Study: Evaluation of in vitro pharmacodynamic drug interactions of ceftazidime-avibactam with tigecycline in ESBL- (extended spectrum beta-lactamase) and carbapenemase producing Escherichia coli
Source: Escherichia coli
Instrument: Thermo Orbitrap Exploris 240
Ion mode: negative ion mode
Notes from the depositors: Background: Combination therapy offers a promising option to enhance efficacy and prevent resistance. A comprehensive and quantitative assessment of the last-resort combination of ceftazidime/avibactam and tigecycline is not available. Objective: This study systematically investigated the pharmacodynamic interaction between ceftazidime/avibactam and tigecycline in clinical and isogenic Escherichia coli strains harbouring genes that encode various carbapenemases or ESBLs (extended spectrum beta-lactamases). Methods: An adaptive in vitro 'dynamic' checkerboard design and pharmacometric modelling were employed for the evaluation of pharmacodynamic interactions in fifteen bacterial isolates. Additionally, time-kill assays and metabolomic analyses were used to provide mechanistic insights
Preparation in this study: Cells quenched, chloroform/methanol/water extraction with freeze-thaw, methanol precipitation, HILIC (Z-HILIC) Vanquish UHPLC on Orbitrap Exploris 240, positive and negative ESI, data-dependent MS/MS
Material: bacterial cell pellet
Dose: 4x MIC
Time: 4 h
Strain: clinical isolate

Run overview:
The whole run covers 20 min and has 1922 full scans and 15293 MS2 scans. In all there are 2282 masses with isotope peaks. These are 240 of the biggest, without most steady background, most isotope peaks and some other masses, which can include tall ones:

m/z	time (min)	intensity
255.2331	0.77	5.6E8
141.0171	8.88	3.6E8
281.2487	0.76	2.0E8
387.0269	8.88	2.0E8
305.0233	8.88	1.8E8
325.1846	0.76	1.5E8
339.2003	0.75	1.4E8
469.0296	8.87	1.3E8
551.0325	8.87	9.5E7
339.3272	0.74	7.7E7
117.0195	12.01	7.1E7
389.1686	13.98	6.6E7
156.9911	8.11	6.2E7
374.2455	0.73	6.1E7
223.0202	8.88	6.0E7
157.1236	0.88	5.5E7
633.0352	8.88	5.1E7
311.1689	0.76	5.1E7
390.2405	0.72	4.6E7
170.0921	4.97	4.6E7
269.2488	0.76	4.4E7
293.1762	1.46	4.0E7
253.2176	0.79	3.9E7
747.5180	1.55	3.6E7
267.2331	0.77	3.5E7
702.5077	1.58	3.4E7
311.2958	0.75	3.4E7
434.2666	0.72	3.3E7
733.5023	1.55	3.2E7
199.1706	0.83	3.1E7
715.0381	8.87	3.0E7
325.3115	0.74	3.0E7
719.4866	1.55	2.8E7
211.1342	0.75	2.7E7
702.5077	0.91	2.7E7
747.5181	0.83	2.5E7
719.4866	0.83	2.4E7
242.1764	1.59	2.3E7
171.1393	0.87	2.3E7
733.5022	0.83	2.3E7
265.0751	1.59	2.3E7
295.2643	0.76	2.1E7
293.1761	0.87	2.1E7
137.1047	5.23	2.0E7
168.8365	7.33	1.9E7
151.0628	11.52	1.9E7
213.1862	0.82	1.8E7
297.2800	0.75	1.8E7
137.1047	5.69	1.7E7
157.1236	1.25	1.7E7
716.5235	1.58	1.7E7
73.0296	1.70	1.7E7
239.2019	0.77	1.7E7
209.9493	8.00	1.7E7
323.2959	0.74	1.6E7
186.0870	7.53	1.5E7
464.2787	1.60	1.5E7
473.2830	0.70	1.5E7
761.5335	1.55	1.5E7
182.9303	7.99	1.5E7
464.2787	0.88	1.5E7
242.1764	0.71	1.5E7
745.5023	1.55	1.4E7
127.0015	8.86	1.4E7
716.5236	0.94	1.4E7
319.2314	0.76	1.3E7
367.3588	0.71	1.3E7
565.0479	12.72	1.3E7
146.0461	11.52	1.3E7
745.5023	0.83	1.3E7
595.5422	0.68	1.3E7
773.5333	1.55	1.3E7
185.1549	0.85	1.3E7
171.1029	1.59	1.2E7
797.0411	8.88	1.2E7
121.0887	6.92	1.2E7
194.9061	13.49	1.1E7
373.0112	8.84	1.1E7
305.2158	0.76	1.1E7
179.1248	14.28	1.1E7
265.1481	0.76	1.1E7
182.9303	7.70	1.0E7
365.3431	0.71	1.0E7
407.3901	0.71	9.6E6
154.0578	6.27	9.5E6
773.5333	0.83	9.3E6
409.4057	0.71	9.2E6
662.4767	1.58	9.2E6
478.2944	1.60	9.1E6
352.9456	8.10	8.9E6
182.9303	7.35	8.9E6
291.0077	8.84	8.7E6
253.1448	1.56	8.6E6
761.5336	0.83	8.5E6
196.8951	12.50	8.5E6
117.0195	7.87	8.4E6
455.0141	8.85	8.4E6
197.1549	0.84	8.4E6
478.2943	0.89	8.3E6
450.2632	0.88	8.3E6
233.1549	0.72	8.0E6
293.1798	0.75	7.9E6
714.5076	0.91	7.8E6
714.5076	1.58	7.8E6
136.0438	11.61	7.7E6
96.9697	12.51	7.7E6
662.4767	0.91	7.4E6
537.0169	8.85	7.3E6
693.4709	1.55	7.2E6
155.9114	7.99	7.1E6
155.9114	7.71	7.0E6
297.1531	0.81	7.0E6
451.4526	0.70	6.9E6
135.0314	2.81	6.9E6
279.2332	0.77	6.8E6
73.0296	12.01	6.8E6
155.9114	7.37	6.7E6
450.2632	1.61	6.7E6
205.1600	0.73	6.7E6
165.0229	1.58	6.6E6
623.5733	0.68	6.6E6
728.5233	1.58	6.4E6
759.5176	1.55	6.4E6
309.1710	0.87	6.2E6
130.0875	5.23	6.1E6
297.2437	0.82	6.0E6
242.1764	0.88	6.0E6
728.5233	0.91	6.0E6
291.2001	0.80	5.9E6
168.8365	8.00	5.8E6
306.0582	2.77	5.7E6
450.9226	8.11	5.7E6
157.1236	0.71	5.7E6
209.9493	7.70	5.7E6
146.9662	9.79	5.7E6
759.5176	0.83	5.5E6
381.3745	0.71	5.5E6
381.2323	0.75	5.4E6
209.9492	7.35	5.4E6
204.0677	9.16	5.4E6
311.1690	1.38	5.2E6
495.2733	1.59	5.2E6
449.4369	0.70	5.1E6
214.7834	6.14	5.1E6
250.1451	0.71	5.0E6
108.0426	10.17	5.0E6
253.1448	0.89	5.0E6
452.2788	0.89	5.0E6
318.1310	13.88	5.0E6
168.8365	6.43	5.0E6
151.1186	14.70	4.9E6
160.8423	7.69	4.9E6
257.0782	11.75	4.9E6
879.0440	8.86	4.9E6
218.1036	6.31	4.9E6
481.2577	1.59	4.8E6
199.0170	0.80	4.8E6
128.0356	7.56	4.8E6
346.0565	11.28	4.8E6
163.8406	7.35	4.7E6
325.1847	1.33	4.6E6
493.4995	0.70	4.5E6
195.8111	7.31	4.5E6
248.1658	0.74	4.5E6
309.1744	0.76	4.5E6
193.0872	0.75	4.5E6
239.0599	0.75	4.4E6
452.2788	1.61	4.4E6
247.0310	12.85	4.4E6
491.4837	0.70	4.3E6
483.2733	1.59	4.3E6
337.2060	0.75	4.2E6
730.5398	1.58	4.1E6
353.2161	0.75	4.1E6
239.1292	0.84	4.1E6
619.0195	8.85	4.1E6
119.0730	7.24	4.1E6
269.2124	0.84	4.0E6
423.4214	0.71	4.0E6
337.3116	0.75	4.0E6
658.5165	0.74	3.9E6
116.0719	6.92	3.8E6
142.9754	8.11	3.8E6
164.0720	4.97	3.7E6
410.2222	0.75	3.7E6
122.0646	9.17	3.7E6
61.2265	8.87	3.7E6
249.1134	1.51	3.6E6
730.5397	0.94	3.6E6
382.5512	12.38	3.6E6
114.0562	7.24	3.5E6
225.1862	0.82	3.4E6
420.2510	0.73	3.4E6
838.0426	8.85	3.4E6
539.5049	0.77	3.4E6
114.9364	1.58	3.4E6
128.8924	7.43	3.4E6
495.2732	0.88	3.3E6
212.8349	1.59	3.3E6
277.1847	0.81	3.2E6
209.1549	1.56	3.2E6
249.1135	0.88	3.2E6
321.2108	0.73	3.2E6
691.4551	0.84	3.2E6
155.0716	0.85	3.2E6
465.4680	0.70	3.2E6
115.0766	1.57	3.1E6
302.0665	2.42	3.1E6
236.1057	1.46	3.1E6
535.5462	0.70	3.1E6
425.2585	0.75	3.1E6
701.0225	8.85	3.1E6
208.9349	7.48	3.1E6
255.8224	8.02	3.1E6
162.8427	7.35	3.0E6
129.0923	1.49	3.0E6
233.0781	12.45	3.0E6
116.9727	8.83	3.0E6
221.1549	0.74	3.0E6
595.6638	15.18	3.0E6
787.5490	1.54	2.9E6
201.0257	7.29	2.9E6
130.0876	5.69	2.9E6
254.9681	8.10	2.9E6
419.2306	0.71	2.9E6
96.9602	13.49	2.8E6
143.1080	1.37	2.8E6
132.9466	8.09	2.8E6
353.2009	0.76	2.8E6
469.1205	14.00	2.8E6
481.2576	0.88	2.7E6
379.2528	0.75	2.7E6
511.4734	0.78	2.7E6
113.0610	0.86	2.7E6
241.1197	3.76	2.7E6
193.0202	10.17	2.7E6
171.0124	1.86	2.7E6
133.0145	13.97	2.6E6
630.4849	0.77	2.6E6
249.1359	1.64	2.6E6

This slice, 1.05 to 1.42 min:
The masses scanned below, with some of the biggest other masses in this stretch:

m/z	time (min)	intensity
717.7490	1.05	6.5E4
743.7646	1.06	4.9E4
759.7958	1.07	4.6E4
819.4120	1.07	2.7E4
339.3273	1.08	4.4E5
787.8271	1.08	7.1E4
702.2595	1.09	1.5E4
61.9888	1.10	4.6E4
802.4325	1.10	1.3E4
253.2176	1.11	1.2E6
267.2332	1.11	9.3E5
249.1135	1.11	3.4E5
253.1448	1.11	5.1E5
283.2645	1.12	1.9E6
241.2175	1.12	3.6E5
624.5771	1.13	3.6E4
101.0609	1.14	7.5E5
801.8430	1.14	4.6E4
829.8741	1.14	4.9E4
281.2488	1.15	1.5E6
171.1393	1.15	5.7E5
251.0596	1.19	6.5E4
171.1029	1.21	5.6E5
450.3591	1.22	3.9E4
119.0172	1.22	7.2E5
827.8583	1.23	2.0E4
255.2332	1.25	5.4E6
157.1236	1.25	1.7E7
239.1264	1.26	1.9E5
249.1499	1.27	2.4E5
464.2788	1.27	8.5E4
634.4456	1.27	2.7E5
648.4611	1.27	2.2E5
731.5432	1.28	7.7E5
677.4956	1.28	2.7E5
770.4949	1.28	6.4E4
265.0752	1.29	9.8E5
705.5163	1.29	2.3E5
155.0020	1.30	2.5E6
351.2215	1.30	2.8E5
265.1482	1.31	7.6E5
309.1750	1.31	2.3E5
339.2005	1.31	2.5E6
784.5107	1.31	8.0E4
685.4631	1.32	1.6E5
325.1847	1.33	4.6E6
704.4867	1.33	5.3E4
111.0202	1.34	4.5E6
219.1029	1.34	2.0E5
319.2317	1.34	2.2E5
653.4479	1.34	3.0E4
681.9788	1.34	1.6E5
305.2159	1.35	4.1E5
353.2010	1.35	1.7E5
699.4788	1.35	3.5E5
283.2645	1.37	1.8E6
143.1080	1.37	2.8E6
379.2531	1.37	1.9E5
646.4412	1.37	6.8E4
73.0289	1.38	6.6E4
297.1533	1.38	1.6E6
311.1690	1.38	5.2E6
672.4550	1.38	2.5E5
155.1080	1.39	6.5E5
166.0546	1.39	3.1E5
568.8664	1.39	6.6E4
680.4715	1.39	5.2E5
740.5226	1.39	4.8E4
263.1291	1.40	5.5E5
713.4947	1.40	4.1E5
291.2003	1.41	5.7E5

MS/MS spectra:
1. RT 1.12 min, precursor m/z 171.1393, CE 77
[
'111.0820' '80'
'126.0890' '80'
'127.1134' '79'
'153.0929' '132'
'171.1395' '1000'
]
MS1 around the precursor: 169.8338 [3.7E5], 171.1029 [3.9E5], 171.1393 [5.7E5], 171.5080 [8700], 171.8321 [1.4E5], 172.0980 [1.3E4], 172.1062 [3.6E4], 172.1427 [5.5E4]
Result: Ion C10H19O2-, likely [M-H]- of C10H20O2; structure open.

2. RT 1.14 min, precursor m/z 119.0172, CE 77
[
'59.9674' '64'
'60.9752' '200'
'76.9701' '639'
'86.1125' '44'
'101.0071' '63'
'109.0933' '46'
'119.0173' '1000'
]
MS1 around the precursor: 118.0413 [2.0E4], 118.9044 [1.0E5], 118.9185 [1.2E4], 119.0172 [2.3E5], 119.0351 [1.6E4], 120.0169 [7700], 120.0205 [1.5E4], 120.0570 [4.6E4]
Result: Ion formula probably C4H7O2S-. Class: Sulfonyls.
Peak assignments:
  60.9752 CHOS- loss of C3H6O
  76.9701 CHO2S- loss of C3H6
  101.0071 C4H5OS- loss of H2O
  119.0173 C4H7O2S- precursor

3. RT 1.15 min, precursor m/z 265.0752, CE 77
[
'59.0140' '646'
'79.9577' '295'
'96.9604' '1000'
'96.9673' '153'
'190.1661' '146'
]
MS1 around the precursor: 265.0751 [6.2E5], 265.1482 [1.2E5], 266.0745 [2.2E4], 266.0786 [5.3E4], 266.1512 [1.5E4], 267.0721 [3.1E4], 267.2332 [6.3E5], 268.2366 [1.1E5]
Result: Ion formula probably C10H17O6S-.
Peak assignments:
  59.0140 C2H3O2-
  96.9604 HO4S-

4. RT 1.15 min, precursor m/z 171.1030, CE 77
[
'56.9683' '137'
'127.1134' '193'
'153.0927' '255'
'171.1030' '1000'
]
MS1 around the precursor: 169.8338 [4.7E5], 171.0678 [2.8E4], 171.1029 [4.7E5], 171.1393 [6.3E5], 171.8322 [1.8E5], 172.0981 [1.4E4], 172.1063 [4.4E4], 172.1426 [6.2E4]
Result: Ion C9H15O3-, likely [M-H]- of C9H16O3; structure open. The spectrum may be mixed.
Peak assignments:
  127.1134 C8H15O- loss of CO2
  153.0927 C9H13O2- loss of H2O
  171.1030 C9H15O3- precursor

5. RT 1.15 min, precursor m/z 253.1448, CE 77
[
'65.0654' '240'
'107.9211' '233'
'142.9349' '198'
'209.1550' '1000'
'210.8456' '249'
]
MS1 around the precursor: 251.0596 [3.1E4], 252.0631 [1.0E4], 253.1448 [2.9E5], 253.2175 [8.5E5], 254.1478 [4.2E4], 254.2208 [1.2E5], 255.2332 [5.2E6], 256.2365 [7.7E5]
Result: Ion C14H21O4-, likely [M-H]- of C14H22O4; structure open. The spectrum may be mixed.
Peak assignments:
  209.1550 C13H21O2- loss of CO2
Candidates for C14H22O4 [M-H]-, with the chance of each:
  C=C1C(=O)OC(CCCCCCCC)C1C(=O)O 0.36
  4-methyl-2-octyl-5-oxo-2H-furan-3-carboxylic acid, CCCCCCCCC1OC(=O)C(C)=C1C(=O)O 0.03
  none of these 0.61

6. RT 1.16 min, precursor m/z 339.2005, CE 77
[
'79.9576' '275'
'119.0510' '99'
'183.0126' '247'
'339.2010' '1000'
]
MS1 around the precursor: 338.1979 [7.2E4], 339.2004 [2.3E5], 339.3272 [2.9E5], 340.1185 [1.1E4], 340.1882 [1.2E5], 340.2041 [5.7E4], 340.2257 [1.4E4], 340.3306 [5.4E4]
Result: Likely calcium adduct ion: CaC13H35N2O3S-. The spectrum may be mixed.

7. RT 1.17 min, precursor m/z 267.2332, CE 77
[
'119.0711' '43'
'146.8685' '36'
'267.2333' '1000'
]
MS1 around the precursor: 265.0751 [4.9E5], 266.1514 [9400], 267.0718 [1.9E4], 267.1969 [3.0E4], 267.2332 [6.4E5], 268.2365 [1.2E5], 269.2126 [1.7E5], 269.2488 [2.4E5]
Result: Ion formula probably C17H31O2-. A better scan would help confirm this.

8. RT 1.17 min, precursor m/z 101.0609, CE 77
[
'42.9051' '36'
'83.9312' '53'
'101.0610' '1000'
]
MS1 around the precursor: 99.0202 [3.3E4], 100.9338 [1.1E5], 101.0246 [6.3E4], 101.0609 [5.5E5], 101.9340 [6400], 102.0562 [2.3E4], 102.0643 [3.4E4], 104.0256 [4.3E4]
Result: Composition C5H9O2-; not identified further. A better scan would help confirm this.

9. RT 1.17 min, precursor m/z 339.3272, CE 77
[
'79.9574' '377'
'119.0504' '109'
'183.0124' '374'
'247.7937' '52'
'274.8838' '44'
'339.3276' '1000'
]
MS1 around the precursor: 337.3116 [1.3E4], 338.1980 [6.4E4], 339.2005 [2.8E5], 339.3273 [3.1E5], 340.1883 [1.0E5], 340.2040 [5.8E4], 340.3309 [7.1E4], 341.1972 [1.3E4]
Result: Ion formula probably C22H43O2-.

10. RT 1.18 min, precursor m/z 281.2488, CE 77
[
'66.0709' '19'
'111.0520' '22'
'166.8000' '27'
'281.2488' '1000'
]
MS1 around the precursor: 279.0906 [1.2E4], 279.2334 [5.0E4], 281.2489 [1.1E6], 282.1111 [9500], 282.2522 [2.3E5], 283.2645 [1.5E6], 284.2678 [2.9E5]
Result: Composition C18H33O2-; not identified further. May be an in-source fragment.

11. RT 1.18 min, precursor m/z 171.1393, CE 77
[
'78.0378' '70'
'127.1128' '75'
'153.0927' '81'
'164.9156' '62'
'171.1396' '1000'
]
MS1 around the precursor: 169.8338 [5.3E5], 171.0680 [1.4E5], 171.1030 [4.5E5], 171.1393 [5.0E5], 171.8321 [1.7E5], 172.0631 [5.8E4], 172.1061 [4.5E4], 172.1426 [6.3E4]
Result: Ion C10H19O2-, likely [M-H]- of C10H20O2; structure open. The spectrum may be mixed.

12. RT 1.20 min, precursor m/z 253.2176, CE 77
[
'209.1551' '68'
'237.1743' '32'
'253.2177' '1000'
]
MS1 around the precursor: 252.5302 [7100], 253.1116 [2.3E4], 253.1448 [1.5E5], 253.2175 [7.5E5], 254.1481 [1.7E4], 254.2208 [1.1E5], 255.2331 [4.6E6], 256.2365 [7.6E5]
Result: Ion C16H29O2-, likely [M-H]- of C16H30O2; structure open. A better scan would help confirm this.
Peak assignments:
  209.1551 C13H21O2- loss of C3H8
  253.2177 C16H29O2- precursor

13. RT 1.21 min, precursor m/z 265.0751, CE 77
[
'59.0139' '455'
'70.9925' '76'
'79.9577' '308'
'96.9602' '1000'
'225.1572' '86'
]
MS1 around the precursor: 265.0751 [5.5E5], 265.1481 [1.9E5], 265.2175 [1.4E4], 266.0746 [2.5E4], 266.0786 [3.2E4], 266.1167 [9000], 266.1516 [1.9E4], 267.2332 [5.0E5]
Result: Ion formula probably C10H17O6S-.
Peak assignments:
  59.0139 C2H3O2-
  96.9602 HO4S-

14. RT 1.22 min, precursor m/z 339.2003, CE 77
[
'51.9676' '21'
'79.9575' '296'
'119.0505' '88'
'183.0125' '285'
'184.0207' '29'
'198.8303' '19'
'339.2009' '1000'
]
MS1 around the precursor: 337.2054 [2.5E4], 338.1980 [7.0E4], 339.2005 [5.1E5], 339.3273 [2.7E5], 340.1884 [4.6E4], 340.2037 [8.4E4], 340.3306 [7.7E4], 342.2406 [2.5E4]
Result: Likely calcium adduct ion: CaC13H35N2O3S-.

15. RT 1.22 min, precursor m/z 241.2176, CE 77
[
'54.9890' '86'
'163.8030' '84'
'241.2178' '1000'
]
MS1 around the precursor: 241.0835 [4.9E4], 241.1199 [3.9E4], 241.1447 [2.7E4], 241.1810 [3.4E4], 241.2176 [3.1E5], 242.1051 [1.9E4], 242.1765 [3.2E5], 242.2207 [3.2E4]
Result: Composition C15H29O2-; not identified further. A better scan would help confirm this.

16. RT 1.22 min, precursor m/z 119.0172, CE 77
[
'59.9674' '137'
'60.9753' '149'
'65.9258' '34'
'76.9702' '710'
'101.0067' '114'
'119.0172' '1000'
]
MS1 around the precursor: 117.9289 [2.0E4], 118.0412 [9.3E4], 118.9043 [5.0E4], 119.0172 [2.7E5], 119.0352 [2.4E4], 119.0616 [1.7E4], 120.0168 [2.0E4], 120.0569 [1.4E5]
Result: Ion formula probably C4H7O2S-. Class: Sulfonyls.
Peak assignments:
  60.9753 CHOS- loss of C3H6O
  76.9702 CHO2S- loss of C3H6
  101.0067 C4H5OS- loss of H2O
  119.0172 C4H7O2S- precursor

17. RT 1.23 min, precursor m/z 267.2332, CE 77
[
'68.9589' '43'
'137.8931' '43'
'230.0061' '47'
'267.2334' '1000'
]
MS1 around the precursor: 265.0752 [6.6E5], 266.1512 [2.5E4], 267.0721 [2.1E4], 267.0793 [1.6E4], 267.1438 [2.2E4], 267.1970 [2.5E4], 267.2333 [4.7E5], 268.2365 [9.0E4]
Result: Ion formula probably C17H31O2-. May be an in-source fragment.

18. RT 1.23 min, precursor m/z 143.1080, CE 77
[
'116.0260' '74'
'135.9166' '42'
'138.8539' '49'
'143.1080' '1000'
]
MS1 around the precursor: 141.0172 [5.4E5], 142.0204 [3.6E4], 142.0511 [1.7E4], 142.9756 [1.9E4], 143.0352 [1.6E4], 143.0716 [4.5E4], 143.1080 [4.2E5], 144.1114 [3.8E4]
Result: Composition C8H15O2-; not identified further.

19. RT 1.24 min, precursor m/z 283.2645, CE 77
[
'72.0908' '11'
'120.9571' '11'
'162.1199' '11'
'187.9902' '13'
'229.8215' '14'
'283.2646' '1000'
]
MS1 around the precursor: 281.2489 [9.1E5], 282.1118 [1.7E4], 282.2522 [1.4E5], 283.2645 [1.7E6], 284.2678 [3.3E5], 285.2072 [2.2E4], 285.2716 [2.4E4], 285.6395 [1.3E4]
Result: Composition C18H35O2-; not identified further.

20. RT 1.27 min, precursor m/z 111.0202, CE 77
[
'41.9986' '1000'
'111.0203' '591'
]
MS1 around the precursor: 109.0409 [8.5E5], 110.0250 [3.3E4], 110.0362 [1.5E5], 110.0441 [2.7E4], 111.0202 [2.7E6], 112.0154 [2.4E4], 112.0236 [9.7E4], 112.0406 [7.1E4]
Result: Composition C4H3N2O2-; not identified further. A better scan would help confirm this.
Peak assignments:
  41.9986 CNO- loss of C3H3NO
  111.0203 C4H3N2O2- precursor

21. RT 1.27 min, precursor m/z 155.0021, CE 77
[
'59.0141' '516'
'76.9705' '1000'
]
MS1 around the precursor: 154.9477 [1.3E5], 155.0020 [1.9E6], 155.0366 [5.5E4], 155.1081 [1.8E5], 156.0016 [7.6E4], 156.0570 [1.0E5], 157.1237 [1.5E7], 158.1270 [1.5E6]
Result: Ion formula probably C3H7O5S-.
Peak assignments:
  59.0141 C2H3O2- loss of CH4O3S
  76.9705 CHO2S- loss of C2H6O3

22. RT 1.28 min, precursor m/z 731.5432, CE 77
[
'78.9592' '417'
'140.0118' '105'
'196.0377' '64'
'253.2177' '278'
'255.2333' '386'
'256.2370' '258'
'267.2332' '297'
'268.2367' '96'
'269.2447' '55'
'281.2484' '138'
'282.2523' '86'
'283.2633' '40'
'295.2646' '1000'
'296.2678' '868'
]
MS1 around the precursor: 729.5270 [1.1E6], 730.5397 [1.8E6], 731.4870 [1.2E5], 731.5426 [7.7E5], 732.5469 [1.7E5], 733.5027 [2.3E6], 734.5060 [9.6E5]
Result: [M-H]- of PE 35:1, C40H78NO8P. What was isolated is the M+1 isotope of that ion.

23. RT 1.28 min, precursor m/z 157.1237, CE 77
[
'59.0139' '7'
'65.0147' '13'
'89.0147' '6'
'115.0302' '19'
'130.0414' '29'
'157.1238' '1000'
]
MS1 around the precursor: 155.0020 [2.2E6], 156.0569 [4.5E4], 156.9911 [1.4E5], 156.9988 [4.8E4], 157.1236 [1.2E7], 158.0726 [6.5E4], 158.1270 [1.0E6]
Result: Ion C9H17O2-, likely [M-H]- of C9H18O2; structure open.

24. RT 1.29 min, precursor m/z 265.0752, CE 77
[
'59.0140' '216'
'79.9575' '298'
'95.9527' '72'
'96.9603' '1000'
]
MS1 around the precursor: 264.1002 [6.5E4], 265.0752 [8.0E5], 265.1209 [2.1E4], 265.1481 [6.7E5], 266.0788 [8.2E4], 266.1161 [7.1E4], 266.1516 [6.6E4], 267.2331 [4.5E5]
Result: Ion formula probably C10H17O6S-.
Peak assignments:
  59.0140 C2H3O2-
  96.9603 HO4S-

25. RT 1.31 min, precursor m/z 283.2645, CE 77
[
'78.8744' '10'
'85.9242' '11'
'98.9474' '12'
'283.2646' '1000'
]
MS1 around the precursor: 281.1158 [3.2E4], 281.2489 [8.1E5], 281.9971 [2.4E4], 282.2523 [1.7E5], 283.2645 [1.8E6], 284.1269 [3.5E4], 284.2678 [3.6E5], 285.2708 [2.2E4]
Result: Composition C18H35O2-; not identified further.

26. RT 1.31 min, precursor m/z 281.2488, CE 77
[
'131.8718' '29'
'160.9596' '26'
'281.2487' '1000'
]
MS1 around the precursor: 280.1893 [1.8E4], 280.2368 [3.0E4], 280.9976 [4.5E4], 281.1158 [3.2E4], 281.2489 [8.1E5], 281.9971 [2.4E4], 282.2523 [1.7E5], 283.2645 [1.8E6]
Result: Ion formula probably C18H33O2-. A better scan would help confirm this.

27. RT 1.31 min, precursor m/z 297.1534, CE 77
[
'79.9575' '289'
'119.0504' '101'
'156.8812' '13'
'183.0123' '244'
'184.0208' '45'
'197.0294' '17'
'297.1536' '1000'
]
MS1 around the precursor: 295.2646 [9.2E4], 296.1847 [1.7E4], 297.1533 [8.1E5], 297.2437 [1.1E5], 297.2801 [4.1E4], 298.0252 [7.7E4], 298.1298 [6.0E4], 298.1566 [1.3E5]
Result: [M-H]- of C16H26O3S; a weak lead is 4-decan-3-ylbenzenesulfonic acid, CCCCCCCC(CC)c1ccc(S(=O)(=O)O)cc1 or something close to it.
Peak assignments:
  119.0504 C8H7O-
  183.0123 C8H7O3S-
  184.0208 C8H8O3S-•
  297.1536 C16H25O3S- precursor
Candidates for C16H26O3S [M-H]-, with the chance of each:
  4-decan-3-ylbenzenesulfonic acid, CCCCCCCC(CC)c1ccc(S(=O)(=O)O)cc1 0.26
  4-decan-5-ylbenzenesulfonic acid, CCCCCC(CCCC)c1ccc(S(=O)(=O)O)cc1 0.13
  C10-LAS, CCCCCCC(CCC)c1ccc(S(=O)(=O)O)cc1 0.10
  4-decan-2-ylbenzenesulfonic acid, CCCCCCCCC(C)c1ccc(S(=O)(=O)O)cc1 0.09
  none of these 0.42

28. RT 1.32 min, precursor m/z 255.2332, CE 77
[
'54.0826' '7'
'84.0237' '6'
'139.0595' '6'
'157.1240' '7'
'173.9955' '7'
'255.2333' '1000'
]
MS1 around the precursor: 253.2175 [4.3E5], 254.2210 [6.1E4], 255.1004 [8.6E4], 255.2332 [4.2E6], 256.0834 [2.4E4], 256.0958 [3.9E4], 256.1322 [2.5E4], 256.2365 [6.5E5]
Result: Ion formula probably C16H31O2-. May be an in-source fragment.

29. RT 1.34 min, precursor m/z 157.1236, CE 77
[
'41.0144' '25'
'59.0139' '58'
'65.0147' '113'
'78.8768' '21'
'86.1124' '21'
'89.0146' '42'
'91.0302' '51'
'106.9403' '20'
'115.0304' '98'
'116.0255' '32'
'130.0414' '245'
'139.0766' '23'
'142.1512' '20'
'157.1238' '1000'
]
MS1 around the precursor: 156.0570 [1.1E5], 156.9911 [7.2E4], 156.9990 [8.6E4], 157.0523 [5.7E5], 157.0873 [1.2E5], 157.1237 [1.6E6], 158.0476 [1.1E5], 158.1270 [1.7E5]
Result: Ion C9H17O2-, likely [M-H]- of C9H18O2; structure open.

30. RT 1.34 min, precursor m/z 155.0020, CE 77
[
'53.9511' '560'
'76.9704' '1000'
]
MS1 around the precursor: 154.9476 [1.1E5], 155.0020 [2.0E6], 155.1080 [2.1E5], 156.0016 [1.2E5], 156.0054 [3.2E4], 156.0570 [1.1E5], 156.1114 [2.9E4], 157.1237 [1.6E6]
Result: Ion formula probably C3H7O5S-. A better scan would help confirm this.
Peak assignments:
  76.9704 CHO2S- loss of C2H6O3

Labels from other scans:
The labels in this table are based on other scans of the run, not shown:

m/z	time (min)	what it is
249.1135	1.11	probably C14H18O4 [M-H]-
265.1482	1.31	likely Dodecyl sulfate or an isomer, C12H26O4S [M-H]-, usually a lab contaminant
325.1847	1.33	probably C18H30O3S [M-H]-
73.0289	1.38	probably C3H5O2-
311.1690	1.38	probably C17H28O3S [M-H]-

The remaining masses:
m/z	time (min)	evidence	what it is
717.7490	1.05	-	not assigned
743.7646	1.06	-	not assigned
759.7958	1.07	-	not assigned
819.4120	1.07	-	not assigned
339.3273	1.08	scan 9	tentatively C22H43O2-
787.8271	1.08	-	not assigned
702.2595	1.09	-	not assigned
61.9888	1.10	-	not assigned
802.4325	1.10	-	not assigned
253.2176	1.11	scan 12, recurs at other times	probably C16H30O2 [M-H]- (perhaps background, or a peak's tail)
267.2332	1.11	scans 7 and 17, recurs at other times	tentatively C17H31O2- (perhaps background, or a peak's tail)
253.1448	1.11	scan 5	probably C14H22O4 [M-H]- (the spectrum may be mixed)
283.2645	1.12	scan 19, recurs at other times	probably C18H35O2- (perhaps background, or a peak's tail)
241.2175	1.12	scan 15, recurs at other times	probably C15H29O2- (perhaps background, or a peak's tail)
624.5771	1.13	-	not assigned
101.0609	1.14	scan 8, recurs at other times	probably C5H9O2- (perhaps background, or a peak's tail)
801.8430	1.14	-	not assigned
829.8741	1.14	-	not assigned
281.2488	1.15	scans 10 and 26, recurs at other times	probably C18H33O2- (perhaps background, or a peak's tail)
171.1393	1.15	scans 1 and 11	probably C10H20O2 [M-H]-
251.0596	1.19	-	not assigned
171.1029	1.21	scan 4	probably C9H16O3 [M-H]- (the spectrum may be mixed)
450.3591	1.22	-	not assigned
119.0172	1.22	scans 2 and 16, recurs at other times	tentatively C4H7O2S- (perhaps background, or a peak's tail)
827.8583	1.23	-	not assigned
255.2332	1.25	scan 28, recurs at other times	tentatively C16H31O2- (perhaps background, or a peak's tail)
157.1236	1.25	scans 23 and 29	probably C9H18O2 [M-H]-
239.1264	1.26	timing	probably [M-H+CH3COONa]- of the molecule that gives 157.1236 (C9H18O2)
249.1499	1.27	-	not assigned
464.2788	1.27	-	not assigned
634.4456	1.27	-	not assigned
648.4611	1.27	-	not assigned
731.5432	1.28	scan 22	perhaps an isotope peak of C40H77NO8P-
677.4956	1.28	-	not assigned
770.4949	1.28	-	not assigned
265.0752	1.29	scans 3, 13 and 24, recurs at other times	tentatively C10H17O6S- (perhaps background, or a peak's tail)
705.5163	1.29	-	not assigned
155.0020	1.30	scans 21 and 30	tentatively C3H7O5S-
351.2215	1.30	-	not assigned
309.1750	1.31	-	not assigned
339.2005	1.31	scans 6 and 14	probably a calcium adduct ion
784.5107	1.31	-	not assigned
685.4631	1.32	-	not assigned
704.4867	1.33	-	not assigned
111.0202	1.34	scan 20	probably C4H3N2O2-
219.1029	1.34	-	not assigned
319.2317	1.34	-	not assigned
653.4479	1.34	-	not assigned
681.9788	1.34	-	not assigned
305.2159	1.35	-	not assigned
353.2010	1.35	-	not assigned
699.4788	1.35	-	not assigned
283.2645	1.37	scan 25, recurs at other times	probably C18H35O2- (perhaps background, or a peak's tail)
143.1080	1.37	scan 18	probably C8H15O2-
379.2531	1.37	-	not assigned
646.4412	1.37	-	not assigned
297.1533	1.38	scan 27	tentatively 4-decan-3-ylbenzenesulfonic acid or an isomer, C16H26O3S [M-H]-, usually a lab contaminant
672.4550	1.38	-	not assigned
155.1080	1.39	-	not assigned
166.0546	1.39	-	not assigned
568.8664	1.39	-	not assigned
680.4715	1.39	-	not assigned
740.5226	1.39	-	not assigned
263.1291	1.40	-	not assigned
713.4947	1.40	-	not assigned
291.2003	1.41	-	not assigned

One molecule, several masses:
- At 1.25 min, 2 masses probably come from one molecule, C9H18O2: 157.1236 [M-H]- and 239.1264 [M-H+CH3COONa]-.